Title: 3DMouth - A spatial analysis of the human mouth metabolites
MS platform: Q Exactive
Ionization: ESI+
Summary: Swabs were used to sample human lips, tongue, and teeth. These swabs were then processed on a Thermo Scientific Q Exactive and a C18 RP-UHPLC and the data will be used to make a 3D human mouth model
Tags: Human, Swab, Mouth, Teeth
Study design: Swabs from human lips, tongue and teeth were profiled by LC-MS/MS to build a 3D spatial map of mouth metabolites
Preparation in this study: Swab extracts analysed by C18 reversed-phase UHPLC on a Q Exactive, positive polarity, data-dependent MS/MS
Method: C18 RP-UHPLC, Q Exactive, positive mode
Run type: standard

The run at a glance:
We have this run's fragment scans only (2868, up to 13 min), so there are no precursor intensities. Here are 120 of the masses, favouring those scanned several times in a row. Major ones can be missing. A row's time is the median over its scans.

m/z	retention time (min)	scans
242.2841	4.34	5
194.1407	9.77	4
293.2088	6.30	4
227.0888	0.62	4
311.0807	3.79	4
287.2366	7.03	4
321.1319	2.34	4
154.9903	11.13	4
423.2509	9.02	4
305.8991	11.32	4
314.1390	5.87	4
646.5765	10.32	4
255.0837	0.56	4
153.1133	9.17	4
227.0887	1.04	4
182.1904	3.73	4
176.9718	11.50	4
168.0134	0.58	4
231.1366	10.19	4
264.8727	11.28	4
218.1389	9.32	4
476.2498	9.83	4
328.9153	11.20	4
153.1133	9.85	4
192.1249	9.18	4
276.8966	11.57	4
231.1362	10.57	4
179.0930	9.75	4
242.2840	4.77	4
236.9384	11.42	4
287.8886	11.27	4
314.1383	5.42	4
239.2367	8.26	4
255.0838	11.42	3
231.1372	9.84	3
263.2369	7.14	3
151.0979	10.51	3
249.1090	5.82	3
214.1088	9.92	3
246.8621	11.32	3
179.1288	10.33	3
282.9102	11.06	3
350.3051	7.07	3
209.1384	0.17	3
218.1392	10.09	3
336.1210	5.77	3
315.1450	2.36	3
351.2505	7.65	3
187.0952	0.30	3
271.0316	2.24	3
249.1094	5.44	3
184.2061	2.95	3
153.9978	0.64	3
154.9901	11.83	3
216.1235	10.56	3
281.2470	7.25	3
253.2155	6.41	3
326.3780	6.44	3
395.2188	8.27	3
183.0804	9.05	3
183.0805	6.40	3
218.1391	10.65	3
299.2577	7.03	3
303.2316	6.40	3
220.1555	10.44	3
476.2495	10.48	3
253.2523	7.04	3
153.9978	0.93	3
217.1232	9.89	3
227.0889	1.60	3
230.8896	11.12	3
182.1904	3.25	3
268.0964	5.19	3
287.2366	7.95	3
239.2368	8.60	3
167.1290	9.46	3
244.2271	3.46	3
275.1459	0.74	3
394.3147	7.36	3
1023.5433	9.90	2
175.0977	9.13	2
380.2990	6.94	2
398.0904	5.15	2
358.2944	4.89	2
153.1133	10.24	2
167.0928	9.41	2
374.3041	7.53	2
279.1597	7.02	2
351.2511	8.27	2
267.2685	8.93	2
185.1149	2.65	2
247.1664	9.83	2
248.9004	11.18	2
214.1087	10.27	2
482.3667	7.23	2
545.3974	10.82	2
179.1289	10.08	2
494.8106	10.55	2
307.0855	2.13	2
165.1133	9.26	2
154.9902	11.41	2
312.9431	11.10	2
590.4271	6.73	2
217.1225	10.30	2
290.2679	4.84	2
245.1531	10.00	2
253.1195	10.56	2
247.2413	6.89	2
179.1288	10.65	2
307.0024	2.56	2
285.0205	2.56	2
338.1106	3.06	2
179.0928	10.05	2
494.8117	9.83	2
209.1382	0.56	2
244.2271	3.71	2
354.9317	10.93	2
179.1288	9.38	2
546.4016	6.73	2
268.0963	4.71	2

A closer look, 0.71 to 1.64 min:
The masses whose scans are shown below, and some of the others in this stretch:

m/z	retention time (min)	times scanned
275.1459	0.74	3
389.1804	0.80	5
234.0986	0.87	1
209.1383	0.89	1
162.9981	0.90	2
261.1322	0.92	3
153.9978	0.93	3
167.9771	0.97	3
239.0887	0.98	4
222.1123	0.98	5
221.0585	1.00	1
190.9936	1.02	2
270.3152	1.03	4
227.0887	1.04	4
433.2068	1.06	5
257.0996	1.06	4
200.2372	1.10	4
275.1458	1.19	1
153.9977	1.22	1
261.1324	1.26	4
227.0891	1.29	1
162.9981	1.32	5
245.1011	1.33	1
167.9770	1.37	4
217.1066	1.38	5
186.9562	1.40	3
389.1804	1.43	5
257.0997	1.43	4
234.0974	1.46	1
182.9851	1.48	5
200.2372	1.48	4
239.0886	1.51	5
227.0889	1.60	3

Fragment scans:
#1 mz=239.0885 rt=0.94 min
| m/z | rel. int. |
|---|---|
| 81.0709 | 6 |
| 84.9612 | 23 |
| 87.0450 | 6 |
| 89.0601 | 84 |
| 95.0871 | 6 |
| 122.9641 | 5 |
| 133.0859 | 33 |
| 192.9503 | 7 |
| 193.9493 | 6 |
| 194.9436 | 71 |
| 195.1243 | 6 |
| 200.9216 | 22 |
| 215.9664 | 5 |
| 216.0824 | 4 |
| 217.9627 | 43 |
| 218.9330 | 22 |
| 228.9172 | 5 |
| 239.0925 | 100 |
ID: Best ion formula, uncertain: C10H16NaO5+. This ion alone may not settle the call.

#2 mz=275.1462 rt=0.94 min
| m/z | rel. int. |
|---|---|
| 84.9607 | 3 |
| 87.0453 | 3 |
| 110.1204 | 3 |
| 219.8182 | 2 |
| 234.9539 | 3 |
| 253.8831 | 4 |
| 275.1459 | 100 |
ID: Best ion formula, uncertain: C11H24NaO6+. This ion alone may not settle the call.

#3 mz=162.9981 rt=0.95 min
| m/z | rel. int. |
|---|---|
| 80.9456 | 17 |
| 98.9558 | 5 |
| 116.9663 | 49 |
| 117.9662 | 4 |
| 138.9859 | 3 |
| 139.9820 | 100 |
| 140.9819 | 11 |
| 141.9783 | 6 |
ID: Likely inorganic or metal-containing ion. Confidence 0.80.

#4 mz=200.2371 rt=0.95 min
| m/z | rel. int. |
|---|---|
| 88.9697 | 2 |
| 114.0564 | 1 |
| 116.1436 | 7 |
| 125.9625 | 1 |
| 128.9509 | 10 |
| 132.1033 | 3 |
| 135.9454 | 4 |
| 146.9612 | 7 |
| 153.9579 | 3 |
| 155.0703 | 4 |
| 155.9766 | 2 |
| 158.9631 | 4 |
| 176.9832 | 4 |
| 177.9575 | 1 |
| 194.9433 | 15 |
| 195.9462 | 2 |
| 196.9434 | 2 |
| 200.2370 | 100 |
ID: Likely inorganic or metal-containing ion. Confidence 0.80.

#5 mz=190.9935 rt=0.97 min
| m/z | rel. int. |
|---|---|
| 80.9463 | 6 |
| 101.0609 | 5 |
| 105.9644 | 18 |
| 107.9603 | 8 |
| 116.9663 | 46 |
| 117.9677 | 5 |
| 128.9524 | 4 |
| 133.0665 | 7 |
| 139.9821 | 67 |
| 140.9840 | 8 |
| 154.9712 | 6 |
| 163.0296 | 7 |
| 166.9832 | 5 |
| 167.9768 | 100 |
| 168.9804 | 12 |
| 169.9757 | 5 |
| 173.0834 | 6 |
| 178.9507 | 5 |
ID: Likely inorganic or metal-containing ion. Confidence 0.80.

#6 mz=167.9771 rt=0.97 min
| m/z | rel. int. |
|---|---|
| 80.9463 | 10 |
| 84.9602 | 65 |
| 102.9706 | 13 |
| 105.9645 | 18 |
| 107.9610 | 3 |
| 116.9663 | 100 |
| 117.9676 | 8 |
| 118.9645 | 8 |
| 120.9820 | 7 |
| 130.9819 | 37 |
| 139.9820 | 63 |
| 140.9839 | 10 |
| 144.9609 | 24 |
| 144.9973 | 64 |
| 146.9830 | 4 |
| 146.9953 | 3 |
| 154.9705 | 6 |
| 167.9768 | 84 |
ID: Likely inorganic or metal-containing ion. Confidence 0.80.

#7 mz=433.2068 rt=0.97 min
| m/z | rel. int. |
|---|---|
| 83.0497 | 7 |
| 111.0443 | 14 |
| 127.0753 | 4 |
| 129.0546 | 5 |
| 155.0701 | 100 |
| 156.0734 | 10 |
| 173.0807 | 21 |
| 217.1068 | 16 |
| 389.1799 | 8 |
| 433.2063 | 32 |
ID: Tentatively 1,4,7,14,17,20-hexaoxacyclohexacosane-8,13,21,26-tetrone, O=C1CCCCC(=O)OCCOCCOC(=O)CCCCC(=O)OCCOCCO1 (C20H32O10, [M+H]+). Confidence 0.67. Class: Carboxylic acids and derivatives.
Peaks:
- 433.2063 precursor
- 389.1799 C18H29O9+
- 217.1068 C10H17O5+
- 173.0807 C8H13O4+
- 155.0701 C8H11O3+
- 129.0546 C6H9O3+
- 127.0753 C7H11O2+
- 111.0443 C6H7O2+
- 83.0497 C5H7O+
Candidates for C20H32O10 [M+H]+, with the chance of each:
- 1,4,7,14,17,20-hexaoxacyclohexacosane-8,13,21,26-tetrone, O=C1CCCCC(=O)OCCOCCOC(=O)CCCCC(=O)OCCOCCO1 (0.67)
- not listed (0.33)

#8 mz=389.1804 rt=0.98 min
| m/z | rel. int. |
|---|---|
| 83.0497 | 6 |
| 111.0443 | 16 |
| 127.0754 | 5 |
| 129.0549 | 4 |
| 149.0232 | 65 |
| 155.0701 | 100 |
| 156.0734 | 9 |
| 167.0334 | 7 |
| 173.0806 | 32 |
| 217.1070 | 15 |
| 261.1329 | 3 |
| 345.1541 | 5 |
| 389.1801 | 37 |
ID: Tentatively 1,4,7,14,17-pentaoxacyclotricosane-8,13,18,23-tetrone, O=C1CCCCC(=O)OCCOC(=O)CCCCC(=O)OCCOCCO1 (C18H28O9, [M+H]+). Confidence 0.65.
Peaks:
- 389.1801 precursor
- 345.1541 C16H25O8+
- 217.1070 C10H17O5+
- 173.0806 C8H13O4+
- 167.0334 C8H7O4+
- 155.0701 C8H11O3+
- 149.0232 C8H5O3+
- 129.0549 C6H9O3+
- 127.0754 C7H11O2+
- 111.0443 C6H7O2+
- 83.0497 C5H7O+
Candidates for C18H28O9 [M+H]+, with the chance of each:
- 1,4,7,14,17-pentaoxacyclotricosane-8,13,18,23-tetrone, O=C1CCCCC(=O)OCCOC(=O)CCCCC(=O)OCCOCCO1 (0.65)
- not listed (0.35)

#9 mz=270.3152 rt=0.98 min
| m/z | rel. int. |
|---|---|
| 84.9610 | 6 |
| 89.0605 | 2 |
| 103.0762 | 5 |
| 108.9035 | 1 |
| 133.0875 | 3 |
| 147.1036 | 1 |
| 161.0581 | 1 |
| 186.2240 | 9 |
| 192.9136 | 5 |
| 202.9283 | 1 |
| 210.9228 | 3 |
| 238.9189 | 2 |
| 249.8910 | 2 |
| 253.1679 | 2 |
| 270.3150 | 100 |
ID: Best ion formula, uncertain: C18H40N+.

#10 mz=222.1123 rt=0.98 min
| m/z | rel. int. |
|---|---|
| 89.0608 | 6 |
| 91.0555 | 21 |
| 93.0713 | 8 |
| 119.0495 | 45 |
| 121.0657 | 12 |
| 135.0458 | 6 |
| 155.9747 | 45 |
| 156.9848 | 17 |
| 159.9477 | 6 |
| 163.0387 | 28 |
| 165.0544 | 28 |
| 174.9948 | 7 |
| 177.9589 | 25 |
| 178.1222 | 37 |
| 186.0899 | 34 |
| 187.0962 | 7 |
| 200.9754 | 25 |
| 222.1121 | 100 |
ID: Ion formula C12H16NO3+; adduct and structure open. A better scan would help confirm this. Confidence 0.94.
Peaks:
- 222.1121 precursor
- 178.1222 C11H16NO+
- 165.0544 C9H9O3+
- 163.0387 C9H7O3+
- 135.0458 C8H7O2+
- 121.0657 C8H9O+
- 119.0495 C8H7O+
- 93.0713 C7H9+
- 91.0555 C7H7+

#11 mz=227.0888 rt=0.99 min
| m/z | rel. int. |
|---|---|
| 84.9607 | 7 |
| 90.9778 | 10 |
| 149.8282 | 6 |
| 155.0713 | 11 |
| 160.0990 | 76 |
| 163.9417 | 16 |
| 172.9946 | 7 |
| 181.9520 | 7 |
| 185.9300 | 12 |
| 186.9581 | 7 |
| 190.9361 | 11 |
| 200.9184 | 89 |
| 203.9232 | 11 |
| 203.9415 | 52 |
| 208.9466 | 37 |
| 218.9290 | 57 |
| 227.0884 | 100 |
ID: Likely inorganic or metal-containing ion. Confidence 0.80.

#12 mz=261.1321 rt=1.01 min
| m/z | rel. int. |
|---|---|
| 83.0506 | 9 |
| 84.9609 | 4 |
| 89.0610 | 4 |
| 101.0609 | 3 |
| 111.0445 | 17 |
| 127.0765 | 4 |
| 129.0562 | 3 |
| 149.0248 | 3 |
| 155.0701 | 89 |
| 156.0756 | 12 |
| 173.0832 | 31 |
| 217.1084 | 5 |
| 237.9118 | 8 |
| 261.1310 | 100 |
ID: Likely magnesium adduct ion: MgC12H19N3O2+. Confidence 0.65.

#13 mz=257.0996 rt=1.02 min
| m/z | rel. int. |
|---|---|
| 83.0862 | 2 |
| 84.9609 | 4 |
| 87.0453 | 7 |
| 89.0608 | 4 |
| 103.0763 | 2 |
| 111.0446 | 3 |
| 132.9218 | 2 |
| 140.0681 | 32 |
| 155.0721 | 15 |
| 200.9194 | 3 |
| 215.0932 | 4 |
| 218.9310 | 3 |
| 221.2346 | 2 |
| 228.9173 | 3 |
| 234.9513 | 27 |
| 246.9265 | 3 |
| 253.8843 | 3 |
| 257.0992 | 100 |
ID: Ion formula C10H18NaO6+; adduct and structure open. This ion alone may not settle the call.

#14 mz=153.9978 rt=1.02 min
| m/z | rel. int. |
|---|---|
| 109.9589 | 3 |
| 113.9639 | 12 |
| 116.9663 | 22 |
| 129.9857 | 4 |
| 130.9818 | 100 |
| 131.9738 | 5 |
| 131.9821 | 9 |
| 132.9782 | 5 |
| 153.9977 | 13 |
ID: Likely inorganic or metal-containing ion. Confidence 0.80.

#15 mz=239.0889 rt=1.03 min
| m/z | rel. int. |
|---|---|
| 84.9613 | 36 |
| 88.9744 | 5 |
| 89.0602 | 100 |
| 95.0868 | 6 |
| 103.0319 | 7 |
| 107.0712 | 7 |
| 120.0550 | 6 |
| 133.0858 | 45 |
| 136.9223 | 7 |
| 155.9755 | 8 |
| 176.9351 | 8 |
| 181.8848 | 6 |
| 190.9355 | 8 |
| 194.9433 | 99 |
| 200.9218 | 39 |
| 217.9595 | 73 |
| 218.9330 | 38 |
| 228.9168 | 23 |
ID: Fragments with one fitting formula: 95.0868 C7H11+, 89.0602 C4H9O2+.

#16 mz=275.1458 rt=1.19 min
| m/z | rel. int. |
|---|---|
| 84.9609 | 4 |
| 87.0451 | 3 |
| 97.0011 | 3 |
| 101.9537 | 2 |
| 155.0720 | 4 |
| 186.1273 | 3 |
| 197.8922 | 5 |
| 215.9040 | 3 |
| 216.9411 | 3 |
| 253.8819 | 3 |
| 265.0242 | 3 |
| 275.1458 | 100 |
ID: Ion formula C11H24NaO6+; adduct and structure open. This ion alone may not settle the call.

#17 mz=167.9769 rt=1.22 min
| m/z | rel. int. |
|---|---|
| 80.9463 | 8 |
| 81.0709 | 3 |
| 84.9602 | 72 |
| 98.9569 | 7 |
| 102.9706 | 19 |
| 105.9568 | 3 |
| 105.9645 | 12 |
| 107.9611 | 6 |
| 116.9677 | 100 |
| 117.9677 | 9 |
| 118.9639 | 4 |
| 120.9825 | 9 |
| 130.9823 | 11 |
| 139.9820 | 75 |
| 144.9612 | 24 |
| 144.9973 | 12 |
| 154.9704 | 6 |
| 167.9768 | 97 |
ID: Likely inorganic or metal-containing ion. Confidence 0.80.

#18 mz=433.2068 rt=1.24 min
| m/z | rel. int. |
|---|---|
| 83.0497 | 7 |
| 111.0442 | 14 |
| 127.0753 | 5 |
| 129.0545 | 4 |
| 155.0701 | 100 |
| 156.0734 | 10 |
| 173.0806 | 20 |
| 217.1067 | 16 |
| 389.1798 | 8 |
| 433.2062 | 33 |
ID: Tentatively 1,4,7,14,17,20-hexaoxacyclohexacosane-8,13,21,26-tetrone, O=C1CCCCC(=O)OCCOCCOC(=O)CCCCC(=O)OCCOCCO1 (C20H32O10, [M+H]+). Confidence 0.67. Class: Carboxylic acids and derivatives.
Peaks:
- 433.2062 precursor
- 389.1798 C18H29O9+
- 217.1067 C10H17O5+
- 173.0806 C8H13O4+
- 155.0701 C8H11O3+
- 129.0545 C6H9O3+
- 127.0753 C7H11O2+
- 111.0442 C6H7O2+
- 83.0497 C5H7O+
Candidates for C20H32O10 [M+H]+, with the chance of each:
- 1,4,7,14,17,20-hexaoxacyclohexacosane-8,13,21,26-tetrone, O=C1CCCCC(=O)OCCOCCOC(=O)CCCCC(=O)OCCOCCO1 (0.67)
- not listed (0.33)

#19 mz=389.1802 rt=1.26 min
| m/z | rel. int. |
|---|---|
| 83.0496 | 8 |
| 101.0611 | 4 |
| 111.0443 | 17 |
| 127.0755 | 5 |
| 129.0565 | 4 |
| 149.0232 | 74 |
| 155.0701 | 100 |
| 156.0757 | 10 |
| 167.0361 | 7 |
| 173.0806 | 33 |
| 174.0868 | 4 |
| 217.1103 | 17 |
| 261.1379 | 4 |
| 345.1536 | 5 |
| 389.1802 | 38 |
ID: Tentatively 1,4,7,14,17-pentaoxacyclotricosane-8,13,18,23-tetrone, O=C1CCCCC(=O)OCCOC(=O)CCCCC(=O)OCCOCCO1 (C18H28O9, [M+H]+). Confidence 0.65.
Peaks:
- 389.1802 precursor
- 345.1536 C16H25O8+
- 173.0806 C8H13O4+
- 167.0361 C8H7O4+
- 155.0701 C8H11O3+
- 149.0232 C8H5O3+
- 129.0565 C6H9O3+
- 127.0755 C7H11O2+
- 111.0443 C6H7O2+
- 83.0496 C5H7O+
Candidates for C18H28O9 [M+H]+, with the chance of each:
- 1,4,7,14,17-pentaoxacyclotricosane-8,13,18,23-tetrone, O=C1CCCCC(=O)OCCOC(=O)CCCCC(=O)OCCOCCO1 (0.65)
- not listed (0.35)

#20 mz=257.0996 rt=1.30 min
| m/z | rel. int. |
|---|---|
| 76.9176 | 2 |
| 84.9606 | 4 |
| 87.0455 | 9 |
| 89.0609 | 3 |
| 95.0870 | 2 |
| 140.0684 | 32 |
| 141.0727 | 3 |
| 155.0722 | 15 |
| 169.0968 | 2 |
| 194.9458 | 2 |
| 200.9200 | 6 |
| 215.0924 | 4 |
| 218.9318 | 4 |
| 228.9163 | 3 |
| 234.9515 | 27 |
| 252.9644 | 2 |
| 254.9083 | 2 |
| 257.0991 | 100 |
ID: Best ion formula, uncertain: C10H18NaO6+. This ion alone may not settle the call.

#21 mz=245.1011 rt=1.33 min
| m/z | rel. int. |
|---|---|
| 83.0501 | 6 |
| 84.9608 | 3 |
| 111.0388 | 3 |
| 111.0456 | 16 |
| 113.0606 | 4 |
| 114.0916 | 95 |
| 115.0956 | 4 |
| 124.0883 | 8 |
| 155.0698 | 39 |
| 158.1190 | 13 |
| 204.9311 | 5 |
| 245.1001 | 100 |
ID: Best ion formula, uncertain: C10H14N4NaO2+. A better scan would help confirm this. Confidence 0.80.
Peaks:
- 245.1001 precursor
- 124.0883 C6H10N3+
- 114.0916 C6H12NO+
- 113.0606 C6H9O2+
- 111.0456 C6H7O2+
- 83.0501 C5H7O+

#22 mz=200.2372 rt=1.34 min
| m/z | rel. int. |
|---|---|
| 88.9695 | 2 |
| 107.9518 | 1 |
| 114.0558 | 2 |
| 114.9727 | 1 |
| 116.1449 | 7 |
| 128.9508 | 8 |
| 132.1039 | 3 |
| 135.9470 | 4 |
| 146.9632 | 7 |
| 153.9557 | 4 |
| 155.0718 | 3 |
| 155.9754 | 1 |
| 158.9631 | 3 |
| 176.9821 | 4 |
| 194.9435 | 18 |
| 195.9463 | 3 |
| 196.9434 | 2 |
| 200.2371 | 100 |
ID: Likely inorganic or metal-containing ion. Confidence 0.80.

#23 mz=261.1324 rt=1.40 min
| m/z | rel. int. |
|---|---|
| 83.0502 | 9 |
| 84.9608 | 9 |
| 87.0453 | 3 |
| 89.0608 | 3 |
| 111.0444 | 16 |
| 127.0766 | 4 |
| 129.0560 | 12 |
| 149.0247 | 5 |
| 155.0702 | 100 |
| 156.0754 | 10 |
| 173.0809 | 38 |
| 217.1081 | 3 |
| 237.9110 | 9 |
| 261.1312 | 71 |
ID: Likely magnesium adduct ion: MgC12H19N3O2+. Confidence 0.65.

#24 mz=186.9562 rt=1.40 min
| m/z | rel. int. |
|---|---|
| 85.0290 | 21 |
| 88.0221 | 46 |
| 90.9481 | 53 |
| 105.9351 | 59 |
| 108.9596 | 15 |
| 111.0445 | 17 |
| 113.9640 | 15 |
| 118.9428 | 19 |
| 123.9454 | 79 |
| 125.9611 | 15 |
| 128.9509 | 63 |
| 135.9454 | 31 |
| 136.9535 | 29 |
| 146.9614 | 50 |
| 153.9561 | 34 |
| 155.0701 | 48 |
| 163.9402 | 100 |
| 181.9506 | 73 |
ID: Likely inorganic or metal-containing ion. Confidence 0.80.

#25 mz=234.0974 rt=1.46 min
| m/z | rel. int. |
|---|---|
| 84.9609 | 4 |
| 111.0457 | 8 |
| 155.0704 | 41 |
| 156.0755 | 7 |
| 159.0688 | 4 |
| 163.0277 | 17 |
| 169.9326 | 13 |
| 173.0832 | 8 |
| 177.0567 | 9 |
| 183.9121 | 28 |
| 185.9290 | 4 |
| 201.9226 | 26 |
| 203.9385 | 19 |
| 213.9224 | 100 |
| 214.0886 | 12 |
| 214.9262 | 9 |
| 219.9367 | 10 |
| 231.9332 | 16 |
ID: Best ion formula, uncertain: C9H16NO6+. A better scan would help confirm this. Some main peaks are unassigned, so the spectrum may be mixed.

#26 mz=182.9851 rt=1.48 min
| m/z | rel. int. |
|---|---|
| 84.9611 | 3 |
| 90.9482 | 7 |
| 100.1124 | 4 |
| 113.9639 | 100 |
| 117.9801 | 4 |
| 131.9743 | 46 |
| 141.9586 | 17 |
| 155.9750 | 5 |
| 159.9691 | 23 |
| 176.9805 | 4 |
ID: Likely inorganic or metal-containing ion. Confidence 0.80.

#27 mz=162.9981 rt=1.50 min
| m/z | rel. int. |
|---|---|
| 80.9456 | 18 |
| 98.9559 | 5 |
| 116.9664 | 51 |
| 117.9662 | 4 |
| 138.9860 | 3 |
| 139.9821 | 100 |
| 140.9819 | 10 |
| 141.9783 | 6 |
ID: Likely inorganic or metal-containing ion. Confidence 0.80.

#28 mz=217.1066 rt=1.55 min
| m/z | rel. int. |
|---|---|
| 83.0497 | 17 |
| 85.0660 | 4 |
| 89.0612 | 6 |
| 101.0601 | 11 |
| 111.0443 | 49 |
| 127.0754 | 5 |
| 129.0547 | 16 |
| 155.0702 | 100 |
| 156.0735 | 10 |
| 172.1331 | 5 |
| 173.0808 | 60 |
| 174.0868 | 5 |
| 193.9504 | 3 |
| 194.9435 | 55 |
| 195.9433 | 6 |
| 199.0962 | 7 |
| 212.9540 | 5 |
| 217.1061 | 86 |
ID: Tentatively Lactone G (AA-DEG), O=C1CCCCC(=O)OCCOCCO1 (C10H16O5, [M+H]+). A better scan would help confirm this. Confidence 0.58.
Peaks:
- 217.1061 precursor
- 199.0962 C10H15O4+
- 173.0808 C8H13O4+
- 155.0702 C8H11O3+
- 129.0547 C6H9O3+
- 127.0754 C7H11O2+
- 111.0443 C6H7O2+
- 101.0601 C5H9O2+
- 89.0612 C4H9O2+
- 83.0497 C5H7O+
Candidates for C10H16O5 [M+H]+, with the chance of each:
- Lactone G (AA-DEG), O=C1CCCCC(=O)OCCOCCO1 (0.58)
- not listed (0.42)

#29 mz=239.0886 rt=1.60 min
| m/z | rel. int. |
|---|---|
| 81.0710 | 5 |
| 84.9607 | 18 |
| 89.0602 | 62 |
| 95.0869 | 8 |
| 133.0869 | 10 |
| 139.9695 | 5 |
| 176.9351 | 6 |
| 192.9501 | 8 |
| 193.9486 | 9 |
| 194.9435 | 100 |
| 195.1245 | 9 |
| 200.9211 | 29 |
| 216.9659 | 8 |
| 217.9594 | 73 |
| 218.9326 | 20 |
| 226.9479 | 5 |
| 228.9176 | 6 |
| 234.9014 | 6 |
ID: Fragments with one fitting formula: 95.0869 C7H11+, 89.0602 C4H9O2+, 81.0710 C6H9+.

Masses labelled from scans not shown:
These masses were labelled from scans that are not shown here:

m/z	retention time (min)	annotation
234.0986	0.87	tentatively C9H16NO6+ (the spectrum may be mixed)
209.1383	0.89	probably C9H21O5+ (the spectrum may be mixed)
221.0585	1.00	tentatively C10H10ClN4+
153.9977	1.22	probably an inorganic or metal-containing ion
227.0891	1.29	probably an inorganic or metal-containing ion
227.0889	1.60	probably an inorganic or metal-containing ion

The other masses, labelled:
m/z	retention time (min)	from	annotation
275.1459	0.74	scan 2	tentatively C11H24NaO6+
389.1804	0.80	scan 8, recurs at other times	tentatively 1,4,7,14,17-pentaoxacyclotricosane-8,13,18,23-tetrone, C18H28O9 [M+H]+, usually a lab contaminant (perhaps background, or a peak's tail)
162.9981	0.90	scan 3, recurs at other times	probably an inorganic or metal-containing ion (perhaps background, or a peak's tail)
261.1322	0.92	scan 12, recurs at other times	probably a magnesium adduct ion (perhaps background, or a peak's tail)
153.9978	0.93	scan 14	probably an inorganic or metal-containing ion
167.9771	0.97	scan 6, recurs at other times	probably an inorganic or metal-containing ion (perhaps background, or a peak's tail)
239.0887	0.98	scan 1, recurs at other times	tentatively C10H16NaO5+ (perhaps background, or a peak's tail)
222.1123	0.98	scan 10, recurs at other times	probably C12H16NO3+ (perhaps background, or a peak's tail)
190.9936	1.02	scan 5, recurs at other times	probably an inorganic or metal-containing ion (perhaps background, or a peak's tail)
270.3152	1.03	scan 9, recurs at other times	tentatively C18H40N+ (perhaps background, or a peak's tail)
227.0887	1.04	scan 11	probably an inorganic or metal-containing ion
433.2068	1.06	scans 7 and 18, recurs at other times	tentatively 1,4,7,14,17,20-hexaoxacyclohexacosane-8,13,21,26-tetrone, C20H32O10 [M+H]+, usually a lab contaminant (perhaps background, or a peak's tail)
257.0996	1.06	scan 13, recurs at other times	probably C10H18NaO6+ (perhaps background, or a peak's tail)
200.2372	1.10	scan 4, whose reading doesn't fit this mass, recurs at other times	unlabelled (perhaps background, or a peak's tail)
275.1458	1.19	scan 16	probably C11H24NaO6+
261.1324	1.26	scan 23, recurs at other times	probably a magnesium adduct ion (perhaps background, or a peak's tail)
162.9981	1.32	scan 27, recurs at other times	probably an inorganic or metal-containing ion (perhaps background, or a peak's tail)
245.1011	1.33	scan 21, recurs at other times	tentatively C10H14N4NaO2+ (perhaps background, or a peak's tail)
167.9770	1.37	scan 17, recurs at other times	probably an inorganic or metal-containing ion (perhaps background, or a peak's tail)
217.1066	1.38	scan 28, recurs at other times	tentatively Lactone G (AA-DEG), C10H16O5 [M+H]+, usually a lab contaminant (perhaps background, or a peak's tail)
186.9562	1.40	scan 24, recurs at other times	probably an inorganic or metal-containing ion (perhaps background, or a peak's tail)
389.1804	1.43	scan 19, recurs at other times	tentatively 1,4,7,14,17-pentaoxacyclotricosane-8,13,18,23-tetrone, C18H28O9 [M+H]+, usually a lab contaminant (perhaps background, or a peak's tail)
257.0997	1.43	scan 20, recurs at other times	tentatively C10H18NaO6+ (perhaps background, or a peak's tail)
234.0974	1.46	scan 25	tentatively C9H16NO6+ (the spectrum may be mixed)
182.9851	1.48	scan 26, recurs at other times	probably an inorganic or metal-containing ion (perhaps background, or a peak's tail)
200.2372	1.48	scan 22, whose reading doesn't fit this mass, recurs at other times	unlabelled (perhaps background, or a peak's tail)
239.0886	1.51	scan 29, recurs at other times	unlabelled (perhaps background, or a peak's tail)